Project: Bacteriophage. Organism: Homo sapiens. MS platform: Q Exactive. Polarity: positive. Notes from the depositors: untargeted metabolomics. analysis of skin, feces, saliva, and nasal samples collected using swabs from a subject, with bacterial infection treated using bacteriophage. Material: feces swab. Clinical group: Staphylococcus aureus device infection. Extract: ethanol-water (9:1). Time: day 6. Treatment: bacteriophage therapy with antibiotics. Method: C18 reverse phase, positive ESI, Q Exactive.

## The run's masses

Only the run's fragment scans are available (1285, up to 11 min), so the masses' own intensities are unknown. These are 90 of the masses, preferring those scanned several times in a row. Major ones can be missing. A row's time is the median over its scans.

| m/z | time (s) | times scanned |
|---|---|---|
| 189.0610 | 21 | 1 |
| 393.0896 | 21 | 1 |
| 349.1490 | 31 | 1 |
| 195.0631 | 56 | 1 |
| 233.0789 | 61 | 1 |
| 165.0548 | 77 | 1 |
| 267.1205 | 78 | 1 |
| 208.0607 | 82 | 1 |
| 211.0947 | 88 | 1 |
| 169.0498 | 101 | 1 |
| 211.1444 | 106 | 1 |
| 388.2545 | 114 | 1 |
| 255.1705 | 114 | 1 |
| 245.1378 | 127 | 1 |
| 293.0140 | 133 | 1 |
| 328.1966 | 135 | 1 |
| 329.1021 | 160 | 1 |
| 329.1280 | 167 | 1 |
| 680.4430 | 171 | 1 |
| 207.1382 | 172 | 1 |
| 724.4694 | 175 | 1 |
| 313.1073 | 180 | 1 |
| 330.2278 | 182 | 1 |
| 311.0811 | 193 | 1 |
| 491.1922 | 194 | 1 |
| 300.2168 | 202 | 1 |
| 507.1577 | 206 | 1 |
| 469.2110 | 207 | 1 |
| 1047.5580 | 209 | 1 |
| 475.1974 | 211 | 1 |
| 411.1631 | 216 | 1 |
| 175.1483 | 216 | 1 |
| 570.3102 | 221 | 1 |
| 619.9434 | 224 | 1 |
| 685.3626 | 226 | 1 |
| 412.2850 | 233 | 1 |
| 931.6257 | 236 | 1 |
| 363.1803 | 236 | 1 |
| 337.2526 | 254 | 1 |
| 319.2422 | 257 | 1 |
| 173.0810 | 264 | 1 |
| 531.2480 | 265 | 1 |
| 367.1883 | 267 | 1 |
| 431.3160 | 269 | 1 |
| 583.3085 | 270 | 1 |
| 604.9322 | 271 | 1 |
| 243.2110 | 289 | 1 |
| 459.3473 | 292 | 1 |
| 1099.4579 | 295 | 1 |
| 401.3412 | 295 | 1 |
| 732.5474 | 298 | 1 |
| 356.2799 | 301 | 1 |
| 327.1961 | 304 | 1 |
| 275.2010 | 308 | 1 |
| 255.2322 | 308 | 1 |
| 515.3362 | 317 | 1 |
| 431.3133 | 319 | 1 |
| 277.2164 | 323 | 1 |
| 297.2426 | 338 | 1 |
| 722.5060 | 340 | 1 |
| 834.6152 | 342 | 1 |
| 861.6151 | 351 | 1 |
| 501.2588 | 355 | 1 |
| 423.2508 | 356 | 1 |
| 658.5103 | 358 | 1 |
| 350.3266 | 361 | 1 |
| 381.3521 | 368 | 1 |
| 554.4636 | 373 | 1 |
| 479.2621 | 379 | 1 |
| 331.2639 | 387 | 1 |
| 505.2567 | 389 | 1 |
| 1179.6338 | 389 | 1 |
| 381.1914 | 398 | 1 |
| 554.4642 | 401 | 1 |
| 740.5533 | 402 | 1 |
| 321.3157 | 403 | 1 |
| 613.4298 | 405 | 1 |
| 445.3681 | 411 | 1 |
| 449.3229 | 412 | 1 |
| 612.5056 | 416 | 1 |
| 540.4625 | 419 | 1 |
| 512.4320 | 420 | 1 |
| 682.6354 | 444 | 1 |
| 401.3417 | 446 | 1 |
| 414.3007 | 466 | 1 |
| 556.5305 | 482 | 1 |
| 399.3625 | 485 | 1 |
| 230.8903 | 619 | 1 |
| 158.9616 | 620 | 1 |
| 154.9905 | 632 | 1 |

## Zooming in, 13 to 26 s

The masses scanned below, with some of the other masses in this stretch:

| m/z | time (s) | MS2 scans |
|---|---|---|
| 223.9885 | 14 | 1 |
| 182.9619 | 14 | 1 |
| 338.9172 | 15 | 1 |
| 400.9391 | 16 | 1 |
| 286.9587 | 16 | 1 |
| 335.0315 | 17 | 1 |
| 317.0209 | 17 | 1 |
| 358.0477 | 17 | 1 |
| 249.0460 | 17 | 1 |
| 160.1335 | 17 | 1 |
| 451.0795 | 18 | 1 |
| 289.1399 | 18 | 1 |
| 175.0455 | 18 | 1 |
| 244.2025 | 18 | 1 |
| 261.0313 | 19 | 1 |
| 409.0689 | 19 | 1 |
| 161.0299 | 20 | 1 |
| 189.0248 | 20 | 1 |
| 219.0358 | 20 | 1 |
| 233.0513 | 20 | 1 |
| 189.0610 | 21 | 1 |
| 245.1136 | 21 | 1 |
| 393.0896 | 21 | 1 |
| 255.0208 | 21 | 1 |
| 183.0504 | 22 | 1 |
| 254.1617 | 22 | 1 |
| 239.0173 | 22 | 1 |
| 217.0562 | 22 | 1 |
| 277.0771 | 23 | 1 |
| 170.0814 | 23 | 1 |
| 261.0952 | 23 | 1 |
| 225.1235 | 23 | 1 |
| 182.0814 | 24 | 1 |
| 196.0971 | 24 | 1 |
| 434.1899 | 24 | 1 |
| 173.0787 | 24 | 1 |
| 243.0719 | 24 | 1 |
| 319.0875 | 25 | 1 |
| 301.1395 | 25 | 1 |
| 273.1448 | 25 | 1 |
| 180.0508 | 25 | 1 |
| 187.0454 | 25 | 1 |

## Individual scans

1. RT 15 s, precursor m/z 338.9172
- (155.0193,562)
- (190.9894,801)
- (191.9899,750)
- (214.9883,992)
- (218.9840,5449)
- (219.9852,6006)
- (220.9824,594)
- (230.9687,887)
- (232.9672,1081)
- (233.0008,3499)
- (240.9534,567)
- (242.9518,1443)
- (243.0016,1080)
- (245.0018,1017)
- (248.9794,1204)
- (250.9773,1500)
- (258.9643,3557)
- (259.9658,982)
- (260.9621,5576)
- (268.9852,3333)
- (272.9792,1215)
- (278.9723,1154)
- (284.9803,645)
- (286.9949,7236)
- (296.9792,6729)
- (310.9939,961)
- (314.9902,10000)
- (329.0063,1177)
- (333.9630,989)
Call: Likely inorganic or metal-containing ion.

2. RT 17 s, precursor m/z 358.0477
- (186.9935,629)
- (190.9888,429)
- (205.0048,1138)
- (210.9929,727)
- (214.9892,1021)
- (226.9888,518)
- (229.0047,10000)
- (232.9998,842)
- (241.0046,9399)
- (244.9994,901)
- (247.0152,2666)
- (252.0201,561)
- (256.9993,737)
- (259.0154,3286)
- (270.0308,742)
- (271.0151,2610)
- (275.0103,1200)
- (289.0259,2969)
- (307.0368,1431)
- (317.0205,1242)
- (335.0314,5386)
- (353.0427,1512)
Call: Likely metal adduct ion.

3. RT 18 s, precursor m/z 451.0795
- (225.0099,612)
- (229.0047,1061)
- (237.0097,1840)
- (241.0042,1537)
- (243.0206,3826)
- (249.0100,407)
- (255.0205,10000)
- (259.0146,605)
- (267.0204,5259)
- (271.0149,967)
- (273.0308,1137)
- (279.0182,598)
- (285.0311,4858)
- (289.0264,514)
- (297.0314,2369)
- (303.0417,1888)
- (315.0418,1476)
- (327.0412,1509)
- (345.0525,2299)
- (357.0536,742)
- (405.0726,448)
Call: Candidate ion formulas, none certain: C17H20N2NaO9S+, score 0.09.

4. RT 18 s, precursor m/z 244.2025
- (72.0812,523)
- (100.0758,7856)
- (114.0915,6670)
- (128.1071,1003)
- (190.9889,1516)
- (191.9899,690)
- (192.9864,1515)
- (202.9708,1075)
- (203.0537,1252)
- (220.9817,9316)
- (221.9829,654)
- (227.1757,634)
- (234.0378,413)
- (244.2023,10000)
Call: Tentative composition C12H26N3O2+.
Fragment ions:
72.0812 C4H10N+
100.0758 C5H10NO+
114.0915 C6H12NO+
128.1071 C7H14NO+
227.1757 C12H23N2O2+ (loss of NH3)
244.2023 C12H26N3O2+ precursor

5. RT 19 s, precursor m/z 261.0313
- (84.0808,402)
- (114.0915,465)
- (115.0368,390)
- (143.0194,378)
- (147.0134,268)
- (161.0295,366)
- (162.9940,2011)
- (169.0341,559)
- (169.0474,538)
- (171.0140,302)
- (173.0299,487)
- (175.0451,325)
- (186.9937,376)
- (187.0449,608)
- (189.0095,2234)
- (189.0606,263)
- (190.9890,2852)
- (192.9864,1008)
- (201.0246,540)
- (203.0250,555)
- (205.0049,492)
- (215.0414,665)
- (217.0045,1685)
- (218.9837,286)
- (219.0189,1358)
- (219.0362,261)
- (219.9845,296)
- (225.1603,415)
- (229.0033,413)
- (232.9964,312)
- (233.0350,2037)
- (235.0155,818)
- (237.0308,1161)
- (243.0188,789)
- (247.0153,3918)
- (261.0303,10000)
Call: No annotation.

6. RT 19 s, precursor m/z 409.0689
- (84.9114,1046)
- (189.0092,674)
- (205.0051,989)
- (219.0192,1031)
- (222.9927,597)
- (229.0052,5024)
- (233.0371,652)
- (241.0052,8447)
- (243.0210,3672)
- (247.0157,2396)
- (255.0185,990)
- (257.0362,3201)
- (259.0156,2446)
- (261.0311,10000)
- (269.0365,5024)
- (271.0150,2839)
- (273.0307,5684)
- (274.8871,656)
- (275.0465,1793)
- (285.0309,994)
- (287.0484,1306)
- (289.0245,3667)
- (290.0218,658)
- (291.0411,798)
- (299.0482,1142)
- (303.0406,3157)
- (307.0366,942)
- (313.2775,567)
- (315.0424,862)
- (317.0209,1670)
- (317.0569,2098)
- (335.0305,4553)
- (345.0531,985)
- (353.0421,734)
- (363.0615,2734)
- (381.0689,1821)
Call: Mass differences fit C6H10O5 to 247.0157, C6H12O6 to 229.0052.

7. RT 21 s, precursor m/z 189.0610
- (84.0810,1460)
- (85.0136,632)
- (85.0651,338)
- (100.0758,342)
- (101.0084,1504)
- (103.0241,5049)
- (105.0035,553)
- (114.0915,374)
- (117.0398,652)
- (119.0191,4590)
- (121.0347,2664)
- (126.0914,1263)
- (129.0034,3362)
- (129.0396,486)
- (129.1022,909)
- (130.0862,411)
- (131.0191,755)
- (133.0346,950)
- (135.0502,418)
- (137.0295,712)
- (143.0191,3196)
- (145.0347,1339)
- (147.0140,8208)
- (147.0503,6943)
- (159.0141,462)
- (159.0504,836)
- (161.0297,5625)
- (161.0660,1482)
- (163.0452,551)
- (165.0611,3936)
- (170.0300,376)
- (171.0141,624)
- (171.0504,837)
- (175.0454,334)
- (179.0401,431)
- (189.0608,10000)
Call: Mass differences fit C2H4 to 161.0297, C2H2O to 147.0503, C3H6 to 147.0140, C2H6O to 143.0191.

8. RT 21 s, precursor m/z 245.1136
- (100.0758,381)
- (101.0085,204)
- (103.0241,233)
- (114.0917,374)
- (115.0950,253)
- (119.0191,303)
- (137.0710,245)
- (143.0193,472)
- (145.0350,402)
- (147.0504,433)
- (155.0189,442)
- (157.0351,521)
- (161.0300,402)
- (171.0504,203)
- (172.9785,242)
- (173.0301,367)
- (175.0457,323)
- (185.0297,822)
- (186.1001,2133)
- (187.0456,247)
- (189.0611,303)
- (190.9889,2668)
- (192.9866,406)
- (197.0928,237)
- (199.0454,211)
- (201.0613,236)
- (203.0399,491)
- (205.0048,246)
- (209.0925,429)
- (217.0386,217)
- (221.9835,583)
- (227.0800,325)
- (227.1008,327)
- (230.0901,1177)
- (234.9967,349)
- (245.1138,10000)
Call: Tentative composition C10H17N2O5+.

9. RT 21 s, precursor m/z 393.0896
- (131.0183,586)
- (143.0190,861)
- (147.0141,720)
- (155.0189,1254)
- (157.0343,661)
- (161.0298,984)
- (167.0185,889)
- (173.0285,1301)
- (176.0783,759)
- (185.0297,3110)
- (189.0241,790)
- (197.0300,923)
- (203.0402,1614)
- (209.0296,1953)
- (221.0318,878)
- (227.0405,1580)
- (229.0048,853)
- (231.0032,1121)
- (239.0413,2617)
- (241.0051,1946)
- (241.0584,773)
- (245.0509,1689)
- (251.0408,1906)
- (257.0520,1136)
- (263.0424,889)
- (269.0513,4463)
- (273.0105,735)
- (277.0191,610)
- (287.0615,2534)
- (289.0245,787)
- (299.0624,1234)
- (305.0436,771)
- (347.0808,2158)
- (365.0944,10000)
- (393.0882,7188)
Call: Mass differences fit CO to 365.0944. Candidate ion formulas, none certain: C12H17N4O11+, score 0.43.

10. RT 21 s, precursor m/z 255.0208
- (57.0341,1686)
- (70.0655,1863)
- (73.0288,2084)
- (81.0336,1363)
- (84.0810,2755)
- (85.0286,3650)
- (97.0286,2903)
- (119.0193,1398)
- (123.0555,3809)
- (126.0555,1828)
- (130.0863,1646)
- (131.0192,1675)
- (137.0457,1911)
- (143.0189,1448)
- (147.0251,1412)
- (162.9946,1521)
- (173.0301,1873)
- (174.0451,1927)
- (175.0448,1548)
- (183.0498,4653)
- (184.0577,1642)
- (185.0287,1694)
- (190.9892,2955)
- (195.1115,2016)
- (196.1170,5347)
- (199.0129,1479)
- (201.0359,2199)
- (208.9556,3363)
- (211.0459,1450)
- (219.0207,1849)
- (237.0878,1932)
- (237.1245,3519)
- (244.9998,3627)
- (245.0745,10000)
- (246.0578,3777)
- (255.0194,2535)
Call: Low-mass fragments fit 73.0288 C3H5O2+.

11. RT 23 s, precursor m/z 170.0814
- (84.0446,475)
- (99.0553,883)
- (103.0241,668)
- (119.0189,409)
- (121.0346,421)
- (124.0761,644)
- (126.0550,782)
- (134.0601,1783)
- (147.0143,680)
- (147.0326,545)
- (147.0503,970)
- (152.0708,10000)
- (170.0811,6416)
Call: C8H12NO3+; most likely C8H11NO3 as [M+H]+. No structure assigned.
Fragment ions:
84.0446 C4H6NO+ (loss of C4H6O2)
124.0761 C7H10NO+ (loss of CH2O2)
126.0550 C6H8NO2+ (loss of C2H4O)
134.0601 C8H8NO+ (loss of 2 H2O)
152.0708 C8H10NO2+ (loss of H2O)
170.0811 C8H12NO3+ precursor
Chance of each structure for C8H11NO3 [M+H]+:
pyridoxine, Cc1ncc(CO)c(CO)c1O: 0.38
something else: 0.62

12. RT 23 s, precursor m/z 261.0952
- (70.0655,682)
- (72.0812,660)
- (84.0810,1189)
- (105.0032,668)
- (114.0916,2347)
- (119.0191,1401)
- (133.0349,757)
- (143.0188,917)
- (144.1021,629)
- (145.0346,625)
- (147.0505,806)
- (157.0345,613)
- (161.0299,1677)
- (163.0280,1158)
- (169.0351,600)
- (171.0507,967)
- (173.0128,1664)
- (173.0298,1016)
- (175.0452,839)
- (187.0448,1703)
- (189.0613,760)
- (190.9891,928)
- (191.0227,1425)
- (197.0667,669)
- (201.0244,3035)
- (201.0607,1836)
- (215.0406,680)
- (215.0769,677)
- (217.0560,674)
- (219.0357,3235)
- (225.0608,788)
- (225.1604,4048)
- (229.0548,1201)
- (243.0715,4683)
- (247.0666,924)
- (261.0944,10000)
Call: Low-mass fragments fit 114.0916 C6H12NO+, 84.0810 C5H10N+, 72.0812 C4H10N+, 70.0655 C4H8N+.

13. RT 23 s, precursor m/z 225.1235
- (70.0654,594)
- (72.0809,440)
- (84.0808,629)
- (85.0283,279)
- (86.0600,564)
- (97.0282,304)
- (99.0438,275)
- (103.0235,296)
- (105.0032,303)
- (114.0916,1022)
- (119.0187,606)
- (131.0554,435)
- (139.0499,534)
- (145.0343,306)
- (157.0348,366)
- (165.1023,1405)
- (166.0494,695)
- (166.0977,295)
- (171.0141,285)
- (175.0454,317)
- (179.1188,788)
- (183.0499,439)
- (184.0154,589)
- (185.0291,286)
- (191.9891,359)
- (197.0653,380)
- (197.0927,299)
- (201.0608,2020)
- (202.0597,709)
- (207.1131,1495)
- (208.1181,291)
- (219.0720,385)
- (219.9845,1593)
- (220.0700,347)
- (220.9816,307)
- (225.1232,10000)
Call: Tentative composition C11H17N2O3+.

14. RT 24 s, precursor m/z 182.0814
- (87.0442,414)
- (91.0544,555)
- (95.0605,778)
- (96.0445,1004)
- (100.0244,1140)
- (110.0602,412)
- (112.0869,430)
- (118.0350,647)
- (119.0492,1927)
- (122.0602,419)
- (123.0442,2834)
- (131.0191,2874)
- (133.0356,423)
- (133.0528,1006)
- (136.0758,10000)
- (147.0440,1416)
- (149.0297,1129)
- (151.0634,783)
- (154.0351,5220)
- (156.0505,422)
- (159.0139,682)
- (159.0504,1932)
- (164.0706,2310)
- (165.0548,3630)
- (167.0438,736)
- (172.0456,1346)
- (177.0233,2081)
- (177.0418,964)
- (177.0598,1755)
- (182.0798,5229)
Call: Mass differences fit NH3 to 165.0548, H2O to 164.0706, H2O + NH3 to 147.0440, CH2O2 to 136.0758. Low-mass fragments fit 136.0758 C8H10NO+, 123.0442 C7H7O2+, 96.0445 C5H6NO+, 91.0544 C7H7+.

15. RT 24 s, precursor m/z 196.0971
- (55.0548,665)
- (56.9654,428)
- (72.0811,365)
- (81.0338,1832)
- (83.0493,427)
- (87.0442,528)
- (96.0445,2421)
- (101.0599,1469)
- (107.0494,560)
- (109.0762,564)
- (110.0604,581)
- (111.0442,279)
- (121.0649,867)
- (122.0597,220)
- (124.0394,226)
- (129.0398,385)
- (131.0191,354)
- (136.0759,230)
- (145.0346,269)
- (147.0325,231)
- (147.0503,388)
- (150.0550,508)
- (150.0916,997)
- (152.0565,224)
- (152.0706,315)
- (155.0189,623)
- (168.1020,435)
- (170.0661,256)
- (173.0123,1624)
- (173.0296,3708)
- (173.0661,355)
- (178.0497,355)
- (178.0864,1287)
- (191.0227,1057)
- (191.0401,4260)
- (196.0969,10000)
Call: Tentative composition C10H14NO3+.
Fragment ions:
55.0548 C4H7+
72.0811 C4H10N+
81.0338 C5H5O+
83.0493 C5H7O+
87.0442 C4H7O2+
96.0445 C5H6NO+
101.0599 C5H9O2+ (loss of C5H5NO)
107.0494 C7H7O+ (loss of C3H7NO2)
110.0604 C6H8NO+ (loss of C4H6O2)
111.0442 C6H7O2+ (loss of C4H7NO)
121.0649 C8H9O+ (loss of C2H5NO2)
122.0597 C7H8NO+ (loss of C3H6O2)
124.0394 C6H6NO2+ (loss of C4H8O)
136.0759 C8H10NO+ (loss of C2H4O2)
150.0550 C8H8NO2+ (loss of C2H6O)
150.0916 C9H12NO+ (loss of CH2O2)
152.0706 C8H10NO2+ (loss of C2H4O)
168.1020 C9H14NO2+ (loss of CO)
178.0864 C10H12NO2+ (loss of H2O)
196.0969 C10H14NO3+ precursor

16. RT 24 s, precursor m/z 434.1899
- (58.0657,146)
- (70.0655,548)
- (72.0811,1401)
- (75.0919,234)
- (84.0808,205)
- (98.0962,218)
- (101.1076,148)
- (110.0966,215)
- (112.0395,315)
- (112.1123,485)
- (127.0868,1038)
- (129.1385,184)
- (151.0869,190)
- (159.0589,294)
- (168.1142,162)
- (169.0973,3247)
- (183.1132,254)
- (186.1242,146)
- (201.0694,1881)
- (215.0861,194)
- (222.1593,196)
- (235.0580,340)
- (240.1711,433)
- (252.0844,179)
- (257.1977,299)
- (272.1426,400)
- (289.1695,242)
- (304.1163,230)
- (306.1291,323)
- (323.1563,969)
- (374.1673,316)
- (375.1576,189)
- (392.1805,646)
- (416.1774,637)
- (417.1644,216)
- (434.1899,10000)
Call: C17H32N5O4S2+; most likely C17H31N5O4S2 as [M+H]+. No structure assigned. Likely class: Carboxylic acids and derivatives.
Fragment ions:
58.0657 C3H8N+
70.0655 C4H8N+
72.0811 C4H10N+
75.0919 C3H11N2+
84.0808 C5H10N+
98.0962 C6H12N+
101.1076 C5H13N2+
110.0966 C7H12N+
112.0395 C5H6NO2+
112.1123 C7H14N+
127.0868 C6H11N2O+
129.1385 C7H17N2+
151.0869 C8H11N2O+
159.0589 C6H11N2OS+
168.1142 C8H14N3O+
169.0973 C8H13N2O2+
183.1132 C9H15N2O2+
186.1242 C8H16N3O2+
240.1711 C12H22N3O2+
257.1977 C12H25N4O2+
272.1426 C12H22N3O2S+
289.1695 C12H25N4O2S+
374.1673 C15H28N5O2S2+ (loss of C2H4O2)
417.1644 C17H29N4O4S2+ (loss of NH3)
434.1899 C17H32N5O4S2+ precursor

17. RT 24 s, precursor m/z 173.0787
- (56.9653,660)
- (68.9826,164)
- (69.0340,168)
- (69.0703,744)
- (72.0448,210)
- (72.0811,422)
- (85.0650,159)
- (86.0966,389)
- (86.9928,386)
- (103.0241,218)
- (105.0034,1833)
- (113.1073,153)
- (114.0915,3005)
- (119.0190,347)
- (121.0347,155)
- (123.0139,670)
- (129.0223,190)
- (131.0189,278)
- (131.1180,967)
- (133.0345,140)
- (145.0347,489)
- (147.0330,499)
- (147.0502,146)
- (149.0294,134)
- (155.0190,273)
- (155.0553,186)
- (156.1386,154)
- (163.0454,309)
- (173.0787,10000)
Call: No annotation.

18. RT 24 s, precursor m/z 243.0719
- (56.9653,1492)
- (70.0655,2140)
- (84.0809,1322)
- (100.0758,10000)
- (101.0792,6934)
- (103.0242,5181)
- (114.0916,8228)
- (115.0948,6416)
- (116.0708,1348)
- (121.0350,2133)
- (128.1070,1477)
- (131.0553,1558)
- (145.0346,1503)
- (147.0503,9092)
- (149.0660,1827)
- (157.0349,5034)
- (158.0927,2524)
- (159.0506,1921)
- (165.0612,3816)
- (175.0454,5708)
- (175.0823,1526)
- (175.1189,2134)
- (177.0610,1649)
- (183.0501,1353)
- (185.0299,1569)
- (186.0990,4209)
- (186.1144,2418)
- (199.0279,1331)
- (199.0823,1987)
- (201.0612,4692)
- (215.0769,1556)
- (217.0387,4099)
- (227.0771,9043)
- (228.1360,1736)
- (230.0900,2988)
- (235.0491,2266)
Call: Mass differences fit CO to 215.0769, C2H2O to 201.0612, CO2 to 199.0823, C2H4O2 to 183.0501. Low-mass fragments fit 116.0708 C5H10NO2+.

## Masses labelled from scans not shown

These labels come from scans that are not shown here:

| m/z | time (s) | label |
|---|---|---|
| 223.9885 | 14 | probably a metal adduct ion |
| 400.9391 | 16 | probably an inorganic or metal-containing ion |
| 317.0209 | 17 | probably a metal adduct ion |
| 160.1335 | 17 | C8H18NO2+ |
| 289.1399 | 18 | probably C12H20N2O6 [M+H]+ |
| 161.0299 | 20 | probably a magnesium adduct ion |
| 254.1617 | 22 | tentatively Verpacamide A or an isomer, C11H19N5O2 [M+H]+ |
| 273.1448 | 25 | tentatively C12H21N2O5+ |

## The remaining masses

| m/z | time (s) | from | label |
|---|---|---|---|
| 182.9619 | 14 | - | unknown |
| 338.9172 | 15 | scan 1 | probably an inorganic or metal-containing ion |
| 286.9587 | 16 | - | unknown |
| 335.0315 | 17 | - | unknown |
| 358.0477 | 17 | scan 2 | probably a metal adduct ion |
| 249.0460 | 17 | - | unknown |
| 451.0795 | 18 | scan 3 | unknown |
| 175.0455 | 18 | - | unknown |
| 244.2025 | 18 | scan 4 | tentatively C12H26N3O2+ |
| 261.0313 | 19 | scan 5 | unknown |
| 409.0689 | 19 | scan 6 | unknown |
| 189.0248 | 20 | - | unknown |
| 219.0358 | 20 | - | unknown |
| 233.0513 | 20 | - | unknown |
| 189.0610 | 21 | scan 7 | unknown |
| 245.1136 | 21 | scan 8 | tentatively C10H17N2O5+ |
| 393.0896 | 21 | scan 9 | unknown |
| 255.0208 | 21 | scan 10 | unknown |
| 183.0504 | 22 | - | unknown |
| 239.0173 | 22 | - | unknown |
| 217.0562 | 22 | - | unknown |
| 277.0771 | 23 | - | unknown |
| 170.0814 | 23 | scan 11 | probably C8H11NO3 [M+H]+ |
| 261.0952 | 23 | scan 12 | unknown |
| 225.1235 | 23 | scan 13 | tentatively C11H17N2O3+ |
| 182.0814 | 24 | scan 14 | unknown |
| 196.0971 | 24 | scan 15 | tentatively C10H14NO3+ |
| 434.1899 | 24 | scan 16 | probably C17H31N5O4S2 [M+H]+ |
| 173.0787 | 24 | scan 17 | unknown |
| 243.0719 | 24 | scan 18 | unknown |
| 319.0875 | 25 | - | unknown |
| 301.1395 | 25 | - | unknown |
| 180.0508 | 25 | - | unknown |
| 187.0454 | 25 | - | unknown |